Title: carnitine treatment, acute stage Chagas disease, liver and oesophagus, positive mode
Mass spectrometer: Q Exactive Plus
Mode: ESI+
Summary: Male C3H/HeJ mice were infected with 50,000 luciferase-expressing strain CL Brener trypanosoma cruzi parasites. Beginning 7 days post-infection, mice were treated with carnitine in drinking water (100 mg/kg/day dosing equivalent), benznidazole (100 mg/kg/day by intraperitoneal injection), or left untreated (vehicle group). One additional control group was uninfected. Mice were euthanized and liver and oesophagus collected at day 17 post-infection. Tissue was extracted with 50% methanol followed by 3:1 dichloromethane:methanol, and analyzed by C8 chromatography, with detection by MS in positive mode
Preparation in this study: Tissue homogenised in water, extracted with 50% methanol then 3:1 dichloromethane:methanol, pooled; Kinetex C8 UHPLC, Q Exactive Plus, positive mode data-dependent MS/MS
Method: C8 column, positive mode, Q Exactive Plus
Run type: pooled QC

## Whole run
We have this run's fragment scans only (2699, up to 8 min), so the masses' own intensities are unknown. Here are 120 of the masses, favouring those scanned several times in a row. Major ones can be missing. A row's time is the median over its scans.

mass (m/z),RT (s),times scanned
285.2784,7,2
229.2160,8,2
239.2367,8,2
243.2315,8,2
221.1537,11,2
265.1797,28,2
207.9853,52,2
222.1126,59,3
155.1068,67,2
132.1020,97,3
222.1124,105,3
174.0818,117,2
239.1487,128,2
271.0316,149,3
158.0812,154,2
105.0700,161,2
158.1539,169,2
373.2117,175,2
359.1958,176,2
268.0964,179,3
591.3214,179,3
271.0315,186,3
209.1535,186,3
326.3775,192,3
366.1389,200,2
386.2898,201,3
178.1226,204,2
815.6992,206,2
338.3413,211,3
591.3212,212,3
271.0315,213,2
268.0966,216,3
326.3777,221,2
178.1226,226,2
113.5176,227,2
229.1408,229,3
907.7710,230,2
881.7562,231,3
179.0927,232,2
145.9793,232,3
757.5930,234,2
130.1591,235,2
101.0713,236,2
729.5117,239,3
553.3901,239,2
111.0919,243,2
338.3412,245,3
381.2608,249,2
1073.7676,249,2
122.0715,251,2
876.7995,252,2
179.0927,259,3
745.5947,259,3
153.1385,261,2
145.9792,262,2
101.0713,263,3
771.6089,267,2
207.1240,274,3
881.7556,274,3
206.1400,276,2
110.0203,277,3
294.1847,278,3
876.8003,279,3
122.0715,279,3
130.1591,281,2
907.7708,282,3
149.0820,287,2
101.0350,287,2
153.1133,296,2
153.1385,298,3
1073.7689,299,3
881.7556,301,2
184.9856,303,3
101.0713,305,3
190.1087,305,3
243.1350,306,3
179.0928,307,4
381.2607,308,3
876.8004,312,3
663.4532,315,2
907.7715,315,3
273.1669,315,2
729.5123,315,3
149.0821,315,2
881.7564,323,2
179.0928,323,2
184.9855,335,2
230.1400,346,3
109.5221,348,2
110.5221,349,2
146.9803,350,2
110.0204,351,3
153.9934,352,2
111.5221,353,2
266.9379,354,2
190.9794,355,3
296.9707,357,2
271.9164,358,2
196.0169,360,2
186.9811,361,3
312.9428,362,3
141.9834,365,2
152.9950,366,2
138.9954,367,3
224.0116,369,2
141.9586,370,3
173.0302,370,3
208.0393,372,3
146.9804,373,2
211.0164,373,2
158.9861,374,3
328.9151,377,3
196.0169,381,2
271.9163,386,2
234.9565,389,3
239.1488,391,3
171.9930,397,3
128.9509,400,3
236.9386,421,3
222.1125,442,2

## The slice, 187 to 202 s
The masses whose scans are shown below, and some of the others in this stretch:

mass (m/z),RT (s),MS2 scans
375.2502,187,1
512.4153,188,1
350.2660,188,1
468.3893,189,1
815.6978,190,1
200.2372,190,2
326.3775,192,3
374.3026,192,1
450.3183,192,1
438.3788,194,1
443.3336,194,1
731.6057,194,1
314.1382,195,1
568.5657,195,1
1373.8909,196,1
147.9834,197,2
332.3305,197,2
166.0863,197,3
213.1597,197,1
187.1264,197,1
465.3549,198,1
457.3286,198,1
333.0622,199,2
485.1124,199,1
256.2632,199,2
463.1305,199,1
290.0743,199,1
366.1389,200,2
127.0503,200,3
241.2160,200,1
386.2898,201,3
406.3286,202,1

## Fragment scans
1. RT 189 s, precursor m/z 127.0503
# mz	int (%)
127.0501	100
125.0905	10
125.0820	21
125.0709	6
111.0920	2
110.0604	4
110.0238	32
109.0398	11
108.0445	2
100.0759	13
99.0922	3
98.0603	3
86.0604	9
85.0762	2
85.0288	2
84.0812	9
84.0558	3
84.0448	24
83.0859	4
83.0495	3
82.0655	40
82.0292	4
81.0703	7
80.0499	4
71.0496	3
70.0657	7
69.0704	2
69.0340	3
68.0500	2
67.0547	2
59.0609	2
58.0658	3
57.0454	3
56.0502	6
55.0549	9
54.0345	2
C5H7N2O2+; most likely C5H6N2O2 as [M+H]+. No structure assigned.

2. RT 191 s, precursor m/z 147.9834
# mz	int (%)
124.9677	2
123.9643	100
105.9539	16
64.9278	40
Likely inorganic or metal-containing ion. (p = 0.80)

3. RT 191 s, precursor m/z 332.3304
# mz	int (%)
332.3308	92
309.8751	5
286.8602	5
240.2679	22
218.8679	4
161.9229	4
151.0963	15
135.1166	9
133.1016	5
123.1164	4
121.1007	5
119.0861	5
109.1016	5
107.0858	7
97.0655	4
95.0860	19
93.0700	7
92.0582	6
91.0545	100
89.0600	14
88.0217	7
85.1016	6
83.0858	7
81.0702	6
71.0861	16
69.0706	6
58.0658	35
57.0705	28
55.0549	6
[M]+ of C23H42N: Benzyl-dimethyl-tetradecylammonium, CCCCCCCCCCCCCC[N+](C)(C)Cc1ccccc1, or an isomer much like it. (p = 0.94). Class: Benzene and substituted derivatives.
Annotated peaks: 332.3308 = precursor; 240.2679 = C16H34N+ (C7H8 lost); 135.1166 = C10H15+ (C13H27N lost); 133.1016 = C10H13+ (C13H29N lost); 121.1007 = C9H13+; 119.0861 = C9H11+; 109.1016 = C8H13+; 107.0858 = C8H11+; 95.0860 = C7H11+; 93.0700 = C7H9+; 91.0545 = C7H7+; 85.1016 = C6H13+; 83.0858 = C6H11+; 81.0702 = C6H9+; 71.0861 = C5H11+; 69.0706 = C5H9+; 58.0658 = C3H8N+; 57.0705 = C4H9+; 55.0549 = C4H7+
Possible structures for C23H42N [M]+ (probability): Benzyl-dimethyl-tetradecylammonium, CCCCCCCCCCCCCC[N+](C)(C)Cc1ccccc1, p=0.46; not listed, p=0.54

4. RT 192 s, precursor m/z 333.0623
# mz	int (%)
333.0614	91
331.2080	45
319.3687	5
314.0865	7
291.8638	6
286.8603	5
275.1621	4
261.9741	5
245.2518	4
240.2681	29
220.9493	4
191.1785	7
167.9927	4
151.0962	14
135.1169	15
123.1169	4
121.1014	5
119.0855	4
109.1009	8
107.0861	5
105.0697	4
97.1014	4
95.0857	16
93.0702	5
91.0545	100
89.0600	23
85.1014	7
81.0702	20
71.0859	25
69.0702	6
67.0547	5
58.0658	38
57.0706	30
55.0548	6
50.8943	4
Fragments with one fitting formula: 135.1169 C10H15+, 121.1014 C9H13+, 109.1009 C8H13+, 95.0857 C7H11+, 93.0702 C7H9+, 91.0545 C7H7+, 89.0600 C4H9O2+, 85.1014 C6H13+, 81.0702 C6H9+, 71.0859 C5H11+, 69.0702 C5H9+, 58.0658 C3H8N+, 57.0706 C4H9+, 55.0548 C4H7+. Commonly read as 91.0545 (benzyl or tropylium), 89.0600 (polyethylene glycol unit), though other structures fit. No formula scored well. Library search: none.

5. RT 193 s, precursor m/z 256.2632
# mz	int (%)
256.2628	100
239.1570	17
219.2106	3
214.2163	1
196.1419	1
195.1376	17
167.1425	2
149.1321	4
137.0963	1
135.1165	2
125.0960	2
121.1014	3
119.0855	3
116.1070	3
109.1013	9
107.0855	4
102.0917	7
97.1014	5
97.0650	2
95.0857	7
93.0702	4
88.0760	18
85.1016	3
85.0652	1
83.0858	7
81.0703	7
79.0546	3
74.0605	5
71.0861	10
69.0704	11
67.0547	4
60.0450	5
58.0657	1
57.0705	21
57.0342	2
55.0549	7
Ion formula C16H34NO+; adduct and structure open. (p = 1.00).
Annotated peaks: 256.2628 = precursor; 214.2163 = C13H28NO+ (C3H6 lost); 135.1165 = C10H15+; 125.0960 = C8H13O+; 121.1014 = C9H13+; 116.1070 = C6H14NO+ (C10H20 lost); 109.1013 = C8H13+; 107.0855 = C8H11+; 102.0917 = C5H12NO+ (C11H22 lost); 97.1014 = C7H13+ (C9H21NO lost); 97.0650 = C6H9O+; 95.0857 = C7H11+; 93.0702 = C7H9+; 88.0760 = C4H10NO+ (C12H24 lost); 85.1016 = C6H13+ (C10H21NO lost); 85.0652 = C5H9O+ (C11H25N lost); 83.0858 = C6H11+ (C10H23NO lost); 81.0703 = C6H9+; 79.0546 = C6H7+; 74.0605 = C3H8NO+ (C13H26 lost); 71.0861 = C5H11+ (C11H23NO lost); 69.0704 = C5H9+ (C11H25NO lost); 67.0547 = C5H7+; 60.0450 = C2H6NO+ (C14H28 lost); 58.0657 = C3H8N+ (C13H26O lost); 57.0705 = C4H9+ (C12H25NO lost); 57.0342 = C3H5O+ (C13H29N lost); 55.0549 = C4H7+

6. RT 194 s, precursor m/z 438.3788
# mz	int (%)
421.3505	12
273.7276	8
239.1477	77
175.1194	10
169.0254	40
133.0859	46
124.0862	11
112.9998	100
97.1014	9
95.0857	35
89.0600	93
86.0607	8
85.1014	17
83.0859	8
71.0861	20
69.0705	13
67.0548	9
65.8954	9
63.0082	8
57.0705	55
Ion formula C23H52NO6+; adduct and structure open. (p = 0.92).
Annotated peaks: 97.1014 = C7H13+; 95.0857 = C7H11+; 85.1014 = C6H13+; 83.0859 = C6H11+; 71.0861 = C5H11+; 69.0705 = C5H9+; 67.0548 = C5H7+; 63.0082 = CH3O3+; 57.0705 = C4H9+

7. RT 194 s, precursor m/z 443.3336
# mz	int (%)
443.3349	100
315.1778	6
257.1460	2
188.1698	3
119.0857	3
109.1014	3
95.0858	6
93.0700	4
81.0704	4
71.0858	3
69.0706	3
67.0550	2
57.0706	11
C23H48NaO6+; most likely C23H48O6 as [M+Na]+. No structure assigned. Another ion of the same compound would help confirm this. (p = 0.80).
Annotated peaks: 443.3349 = precursor; 315.1778 = C14H28NaO6+ (C9H20 lost); 119.0857 = C9H11+; 109.1014 = C8H13+; 95.0858 = C7H11+; 93.0700 = C7H9+; 81.0704 = C6H9+; 71.0858 = C5H11+; 69.0706 = C5H9+; 67.0550 = C5H7+; 57.0706 = C4H9+

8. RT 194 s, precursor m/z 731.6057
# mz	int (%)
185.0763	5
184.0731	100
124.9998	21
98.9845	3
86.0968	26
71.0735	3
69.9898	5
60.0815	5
[M+H]+ of SM 36:1;O2, C41H83N2O6P (rule-based lipid annotation).
Annotated peaks: 184.0731 = C5H15NO4P+; 124.9998 = C2H6O4P+; 86.0968 = C5H12N+; 60.0815 = C3H10N+

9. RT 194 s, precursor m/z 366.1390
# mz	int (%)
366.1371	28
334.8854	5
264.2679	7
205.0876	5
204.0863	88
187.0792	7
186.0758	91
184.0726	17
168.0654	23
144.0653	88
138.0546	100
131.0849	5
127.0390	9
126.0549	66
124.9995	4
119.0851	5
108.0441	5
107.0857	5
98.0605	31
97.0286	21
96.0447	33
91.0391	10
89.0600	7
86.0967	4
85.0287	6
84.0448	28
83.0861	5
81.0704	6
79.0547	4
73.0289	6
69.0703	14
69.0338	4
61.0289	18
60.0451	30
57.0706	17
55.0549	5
Ion formula C14H24NO10+; adduct and structure open. (p = 1.00). Class: Organooxygen compounds.
Annotated peaks: 366.1371 = precursor; 204.0863 = C8H14NO5+ (C6H10O5 lost); 186.0758 = C8H12NO4+ (C6H12O6 lost); 168.0654 = C8H10NO3+ (C6H14O7 lost); 144.0653 = C6H10NO3+; 138.0546 = C7H8NO2+; 131.0849 = C10H11+; 127.0390 = C6H7O3+; 126.0549 = C6H8NO2+; 119.0851 = C9H11+; 108.0441 = C6H6NO+; 107.0857 = C8H11+; 98.0605 = C5H8NO+; 97.0286 = C5H5O2+; 96.0447 = C5H6NO+; 91.0391 = C3H7O3+; 89.0600 = C4H9O2+; 86.0967 = C5H12N+; 85.0287 = C4H5O2+; 84.0448 = C4H6NO+; 83.0861 = C6H11+; 81.0704 = C6H9+; 79.0547 = C6H7+; 73.0289 = C3H5O2+; 69.0703 = C5H9+; 69.0338 = C4H5O+; 61.0289 = C2H5O2+; 60.0451 = C2H6NO+; 57.0706 = C4H9+; 55.0549 = C4H7+

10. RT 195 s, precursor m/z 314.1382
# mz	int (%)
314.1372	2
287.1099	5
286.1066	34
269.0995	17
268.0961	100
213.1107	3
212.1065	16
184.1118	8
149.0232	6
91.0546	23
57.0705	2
[M+H]+ of C18H19NO4: Coumarin 314, CCOC(=O)c1cc2cc3c4c(c2oc1=O)CCCN4CCC3, or an isomer much like it. (p = 0.95).
Annotated peaks: 314.1372 = precursor; 286.1066 = C16H16NO4+ (C2H4 lost); 268.0961 = C16H14NO3+ (C2H6O lost); 212.1065 = C14H14NO+ (C4H6O3 lost); 184.1118 = C13H14N+ (C5H6O4 lost); 149.0232 = C8H5O3+ (C10H15NO lost); 91.0546 = C7H7+
Possible structures for C18H19NO4 [M+H]+ (probability): Coumarin 314, CCOC(=O)c1cc2cc3c4c(c2oc1=O)CCCN4CCC3, p=0.40; not listed, p=0.60

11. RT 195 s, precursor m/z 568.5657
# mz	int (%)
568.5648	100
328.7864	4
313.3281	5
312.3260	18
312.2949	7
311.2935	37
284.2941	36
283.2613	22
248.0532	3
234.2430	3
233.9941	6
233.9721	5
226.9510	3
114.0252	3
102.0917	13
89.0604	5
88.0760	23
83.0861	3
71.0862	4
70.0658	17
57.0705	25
Ion formula C36H74NO3+; adduct and structure open. (p = 0.99).
Annotated peaks: 568.5648 = precursor; 312.3260 = C20H42NO+; 311.2935 = C20H39O2+; 284.2941 = C18H38NO+; 83.0861 = C6H11+; 71.0862 = C5H11+; 57.0705 = C4H9+

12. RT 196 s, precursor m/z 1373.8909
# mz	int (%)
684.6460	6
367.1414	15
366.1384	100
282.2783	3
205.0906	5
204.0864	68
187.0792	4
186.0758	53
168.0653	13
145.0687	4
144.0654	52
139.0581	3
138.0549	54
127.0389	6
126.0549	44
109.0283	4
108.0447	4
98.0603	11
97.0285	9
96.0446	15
Fragments with one fitting formula: 144.0654 C6H10NO3+, 138.0549 C7H8NO2+, 127.0389 C6H7O3+, 126.0549 C6H8NO2+, 98.0603 C5H8NO+, 97.0285 C5H5O2+, 96.0446 C5H6NO+. No formula scored well. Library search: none.

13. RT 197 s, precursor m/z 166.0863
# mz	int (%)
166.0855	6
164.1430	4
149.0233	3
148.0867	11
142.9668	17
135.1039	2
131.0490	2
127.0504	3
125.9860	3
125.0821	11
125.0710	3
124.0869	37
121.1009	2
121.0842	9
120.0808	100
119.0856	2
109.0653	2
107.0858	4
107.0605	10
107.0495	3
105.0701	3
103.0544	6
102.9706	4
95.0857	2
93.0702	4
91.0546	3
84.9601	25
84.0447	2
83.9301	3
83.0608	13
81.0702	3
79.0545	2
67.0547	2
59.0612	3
[M+H]+ of C9H11NO2; probably Phenylalanine, NC(Cc1ccccc1)C(=O)O or a near isomer.

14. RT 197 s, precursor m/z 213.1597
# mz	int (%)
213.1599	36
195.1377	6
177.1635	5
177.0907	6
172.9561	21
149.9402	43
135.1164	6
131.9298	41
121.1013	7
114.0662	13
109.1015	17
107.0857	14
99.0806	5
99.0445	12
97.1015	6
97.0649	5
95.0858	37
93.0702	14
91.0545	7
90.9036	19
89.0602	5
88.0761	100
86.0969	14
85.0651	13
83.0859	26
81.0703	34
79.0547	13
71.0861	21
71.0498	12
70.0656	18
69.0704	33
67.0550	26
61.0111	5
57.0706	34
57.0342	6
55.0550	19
C11H21N2O2+; most likely C11H20N2O2 as [M+H]+. No structure assigned. (p = 0.90).
Annotated peaks: 213.1599 = precursor; 135.1164 = C10H15+ (CH6N2O2 lost); 121.1013 = C9H13+ (C2H8N2O2 lost); 109.1015 = C8H13+ (C3H8N2O2 lost); 107.0857 = C8H11+ (C3H10N2O2 lost); 99.0806 = C6H11O+ (C5H10N2O lost); 99.0445 = C5H7O2+ (C6H14N2 lost); 97.1015 = C7H13+ (C4H8N2O2 lost); 97.0649 = C6H9O+ (C5H12N2O lost); 95.0858 = C7H11+ (C4H10N2O2 lost); 93.0702 = C7H9+ (C4H12N2O2 lost); 91.0545 = C7H7+; 88.0761 = C4H10NO+ (C7H11NO lost); 86.0969 = C5H12N+ (C6H9NO2 lost); 85.0651 = C5H9O+ (C6H12N2O lost); 83.0859 = C6H11+ (C5H10N2O2 lost); 81.0703 = C6H9+ (C5H12N2O2 lost); 79.0547 = C6H7+ (C5H14N2O2 lost); 71.0861 = C5H11+ (C6H10N2O2 lost); 71.0498 = C4H7O+ (C7H14N2O lost); 70.0656 = C4H8N+ (C7H13NO2 lost); 69.0704 = C5H9+ (C6H12N2O2 lost); 67.0550 = C5H7+ (C6H14N2O2 lost); 57.0706 = C4H9+ (C7H12N2O2 lost); 57.0342 = C3H5O+ (C8H16N2O lost); 55.0550 = C4H7+ (C7H14N2O2 lost)
Possible structures for C11H20N2O2 [M+H]+ (probability): N-cyclohexylmorpholine-4-carboxamide, O=C(NC1CCCCC1)N1CCOCC1, p=0.28; not listed, p=0.72

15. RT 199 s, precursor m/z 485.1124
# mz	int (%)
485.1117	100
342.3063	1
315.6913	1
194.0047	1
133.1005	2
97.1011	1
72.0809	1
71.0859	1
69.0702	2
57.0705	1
Best ion formula, uncertain: C23H21F3N2NaO3S+. Another ion of the same compound would help confirm this. (p = 0.73).
Annotated peaks: 485.1117 = precursor; 133.1005 = C10H13+; 97.1011 = C7H13+; 72.0809 = C4H10N+; 71.0859 = C5H11+; 69.0702 = C5H9+; 57.0705 = C4H9+

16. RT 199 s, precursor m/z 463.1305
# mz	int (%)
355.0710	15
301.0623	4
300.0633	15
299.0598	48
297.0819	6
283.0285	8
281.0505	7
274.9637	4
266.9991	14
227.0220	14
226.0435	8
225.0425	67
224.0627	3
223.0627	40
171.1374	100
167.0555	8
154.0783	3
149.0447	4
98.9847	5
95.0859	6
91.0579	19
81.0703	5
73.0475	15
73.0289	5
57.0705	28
Likely siloxane background ion. (p = 0.99)

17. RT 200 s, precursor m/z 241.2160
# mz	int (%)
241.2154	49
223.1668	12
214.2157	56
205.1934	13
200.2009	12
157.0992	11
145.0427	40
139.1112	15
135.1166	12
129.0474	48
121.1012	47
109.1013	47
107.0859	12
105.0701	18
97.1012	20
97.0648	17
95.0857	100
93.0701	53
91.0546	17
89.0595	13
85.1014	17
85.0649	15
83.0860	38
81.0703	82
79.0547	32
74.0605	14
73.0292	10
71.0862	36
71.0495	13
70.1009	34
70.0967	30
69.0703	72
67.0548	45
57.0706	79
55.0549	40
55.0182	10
C15H29O2+; most likely C15H28O2 as [M+H]+. No structure assigned. (p = 0.72).
Annotated peaks: 241.2154 = precursor; 139.1112 = C9H15O+ (C6H14O lost); 121.1012 = C9H13+; 109.1013 = C8H13+ (C7H16O2 lost); 107.0859 = C8H11+; 105.0701 = C8H9+; 97.1012 = C7H13+ (C8H16O2 lost); 97.0648 = C6H9O+ (C9H20O lost); 95.0857 = C7H11+ (C8H18O2 lost); 93.0701 = C7H9+; 91.0546 = C7H7+; 85.1014 = C6H13+ (C9H16O2 lost); 85.0649 = C5H9O+ (C10H20O lost); 83.0860 = C6H11+ (C9H18O2 lost); 81.0703 = C6H9+ (C9H20O2 lost); 79.0547 = C6H7+; 73.0292 = C3H5O2+ (C12H24 lost); 71.0862 = C5H11+ (C10H18O2 lost); 71.0495 = C4H7O+ (C11H22O lost); 69.0703 = C5H9+ (C10H20O2 lost); 67.0548 = C5H7+ (C10H22O2 lost); 57.0706 = C4H9+ (C11H20O2 lost); 55.0549 = C4H7+ (C11H22O2 lost); 55.0182 = C3H3O+ (C12H26O lost)

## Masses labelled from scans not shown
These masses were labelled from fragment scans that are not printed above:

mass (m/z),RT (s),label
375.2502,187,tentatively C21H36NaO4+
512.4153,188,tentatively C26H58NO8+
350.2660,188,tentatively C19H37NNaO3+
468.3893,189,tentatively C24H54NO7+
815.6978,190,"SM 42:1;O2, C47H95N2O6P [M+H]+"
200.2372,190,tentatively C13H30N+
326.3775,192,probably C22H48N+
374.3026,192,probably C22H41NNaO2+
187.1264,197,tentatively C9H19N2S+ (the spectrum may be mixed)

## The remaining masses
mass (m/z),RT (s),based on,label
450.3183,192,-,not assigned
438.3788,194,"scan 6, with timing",probably [M+NH4]+ of the molecule that gives 443.3336 (C23H48O6)
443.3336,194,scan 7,probably C23H48O6 [M+Na]+
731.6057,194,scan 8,"SM 36:1;O2, C41H83N2O6P [M+H]+"
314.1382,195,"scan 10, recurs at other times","Coumarin 314 or an isomer, C18H19NO4 [M+H]+, usually a lab contaminant (perhaps background, or a peak's tail)"
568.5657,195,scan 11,C36H74NO3+
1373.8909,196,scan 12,not assigned
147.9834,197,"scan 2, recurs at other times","probably an inorganic or metal-containing ion (perhaps background, or a peak's tail)"
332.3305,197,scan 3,"Benzyl-dimethyl-tetradecylammonium or an isomer, C23H42N [M]+, usually a lab contaminant"
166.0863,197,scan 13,"likely Phenylalanine or an isomer, C9H11NO2 [M+H]+"
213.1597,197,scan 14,probably C11H20N2O2 [M+H]+
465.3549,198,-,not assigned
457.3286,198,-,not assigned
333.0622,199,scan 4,not assigned
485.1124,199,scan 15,tentatively C23H21F3N2NaO3S+
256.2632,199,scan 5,C16H34NO+
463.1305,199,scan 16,probably a siloxane background ion
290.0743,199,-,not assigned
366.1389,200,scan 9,C14H24NO10+
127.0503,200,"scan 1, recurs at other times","probably C5H6N2O2 [M+H]+ (perhaps background, or a peak's tail)"
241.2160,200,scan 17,probably C15H28O2 [M+H]+
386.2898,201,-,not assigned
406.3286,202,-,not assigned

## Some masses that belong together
- At 194 s, 2 masses probably come from one molecule, C23H48O6: 443.3336 [M+Na]+ and 438.3788 [M+NH4]+.